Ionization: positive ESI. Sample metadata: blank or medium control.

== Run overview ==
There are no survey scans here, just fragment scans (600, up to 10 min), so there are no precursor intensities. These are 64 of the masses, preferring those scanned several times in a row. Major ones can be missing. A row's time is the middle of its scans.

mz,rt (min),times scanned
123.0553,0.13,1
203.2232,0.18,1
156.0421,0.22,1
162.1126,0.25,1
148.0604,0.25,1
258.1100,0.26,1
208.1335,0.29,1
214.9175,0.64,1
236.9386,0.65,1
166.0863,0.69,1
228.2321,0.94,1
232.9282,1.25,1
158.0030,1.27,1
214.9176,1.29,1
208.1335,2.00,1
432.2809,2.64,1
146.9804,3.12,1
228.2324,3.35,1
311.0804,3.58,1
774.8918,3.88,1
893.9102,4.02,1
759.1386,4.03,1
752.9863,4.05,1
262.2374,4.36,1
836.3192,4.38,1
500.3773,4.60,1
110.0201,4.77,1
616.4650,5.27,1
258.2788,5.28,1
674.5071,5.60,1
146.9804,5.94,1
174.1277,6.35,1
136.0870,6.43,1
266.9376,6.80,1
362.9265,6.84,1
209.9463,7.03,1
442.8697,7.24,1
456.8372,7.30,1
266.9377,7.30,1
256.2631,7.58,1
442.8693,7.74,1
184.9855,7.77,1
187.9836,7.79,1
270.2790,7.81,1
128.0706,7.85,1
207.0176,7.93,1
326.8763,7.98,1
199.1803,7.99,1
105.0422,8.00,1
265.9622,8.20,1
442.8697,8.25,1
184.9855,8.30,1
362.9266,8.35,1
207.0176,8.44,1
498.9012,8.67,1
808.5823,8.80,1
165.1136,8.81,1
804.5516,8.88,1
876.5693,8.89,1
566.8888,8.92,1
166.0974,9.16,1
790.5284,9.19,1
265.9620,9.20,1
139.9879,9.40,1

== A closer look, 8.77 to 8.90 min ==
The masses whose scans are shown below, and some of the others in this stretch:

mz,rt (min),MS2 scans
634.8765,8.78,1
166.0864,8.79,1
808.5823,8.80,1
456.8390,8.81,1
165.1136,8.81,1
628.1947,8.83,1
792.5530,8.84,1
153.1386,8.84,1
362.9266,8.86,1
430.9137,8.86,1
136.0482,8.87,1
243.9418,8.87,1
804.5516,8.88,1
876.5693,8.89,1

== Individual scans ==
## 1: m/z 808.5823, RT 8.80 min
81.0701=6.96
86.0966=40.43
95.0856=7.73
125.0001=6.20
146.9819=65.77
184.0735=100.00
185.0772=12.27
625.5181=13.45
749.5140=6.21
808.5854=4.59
Best ion formula, uncertain: C44H84NNaO8P+.
Fragment ions: 81.0701 = C6H9+ | 86.0966 = C5H12N+ | 95.0856 = C7H11+ | 146.9819 = C2H5NaO4P+ | 808.5854 = C44H84NNaO8P+ precursor

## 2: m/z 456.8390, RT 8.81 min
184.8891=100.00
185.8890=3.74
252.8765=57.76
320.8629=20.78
Reads as inorganic or metal-containing ion.

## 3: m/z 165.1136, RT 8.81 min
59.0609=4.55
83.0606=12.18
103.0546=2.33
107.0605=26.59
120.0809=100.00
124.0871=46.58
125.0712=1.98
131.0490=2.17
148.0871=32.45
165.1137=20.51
Composition C8H13N4+; not identified further.
Fragment ions: 59.0609 = C2H7N2+ | 83.0606 = C4H7N2+ | 107.0605 = C6H7N2+ | 124.0871 = C6H10N3+ | 148.0871 = C8H10N3+ | 165.1137 = C8H13N4+ precursor

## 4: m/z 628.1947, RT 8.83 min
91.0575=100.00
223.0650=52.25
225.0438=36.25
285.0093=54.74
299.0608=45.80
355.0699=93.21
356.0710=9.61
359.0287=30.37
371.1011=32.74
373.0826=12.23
Reads as siloxane background ion.

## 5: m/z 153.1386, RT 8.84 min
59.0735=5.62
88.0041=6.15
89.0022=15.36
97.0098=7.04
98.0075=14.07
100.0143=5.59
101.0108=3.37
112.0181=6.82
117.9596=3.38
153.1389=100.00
Best ion formula, uncertain: C9H17N2+. This scan alone may not settle the call.

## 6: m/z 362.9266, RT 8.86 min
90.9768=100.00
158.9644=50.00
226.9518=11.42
Reads as salt cluster ion.

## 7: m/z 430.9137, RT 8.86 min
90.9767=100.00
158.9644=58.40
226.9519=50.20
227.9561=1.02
Reads as salt cluster ion.

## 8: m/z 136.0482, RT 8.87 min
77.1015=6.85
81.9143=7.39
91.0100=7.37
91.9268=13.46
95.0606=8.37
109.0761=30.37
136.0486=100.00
Composition C4H7N3NaO+; not identified further. Another ion of the same compound would help confirm this.

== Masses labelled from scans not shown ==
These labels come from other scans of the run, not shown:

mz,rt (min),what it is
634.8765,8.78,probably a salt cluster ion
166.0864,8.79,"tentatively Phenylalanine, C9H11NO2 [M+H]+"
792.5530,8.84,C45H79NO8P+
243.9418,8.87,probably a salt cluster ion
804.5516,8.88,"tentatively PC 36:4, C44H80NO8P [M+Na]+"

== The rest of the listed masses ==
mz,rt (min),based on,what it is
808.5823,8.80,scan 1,tentatively C44H84NNaO8P+
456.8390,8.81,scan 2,probably an inorganic or metal-containing ion
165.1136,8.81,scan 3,C8H13N4+
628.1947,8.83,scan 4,probably a siloxane background ion
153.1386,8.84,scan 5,tentatively C9H17N2+
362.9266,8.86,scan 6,probably a salt cluster ion
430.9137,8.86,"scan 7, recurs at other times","probably a salt cluster ion (perhaps background, or a peak's tail)"
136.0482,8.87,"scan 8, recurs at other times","probably C4H7N3NaO+ (perhaps background, or a peak's tail)"
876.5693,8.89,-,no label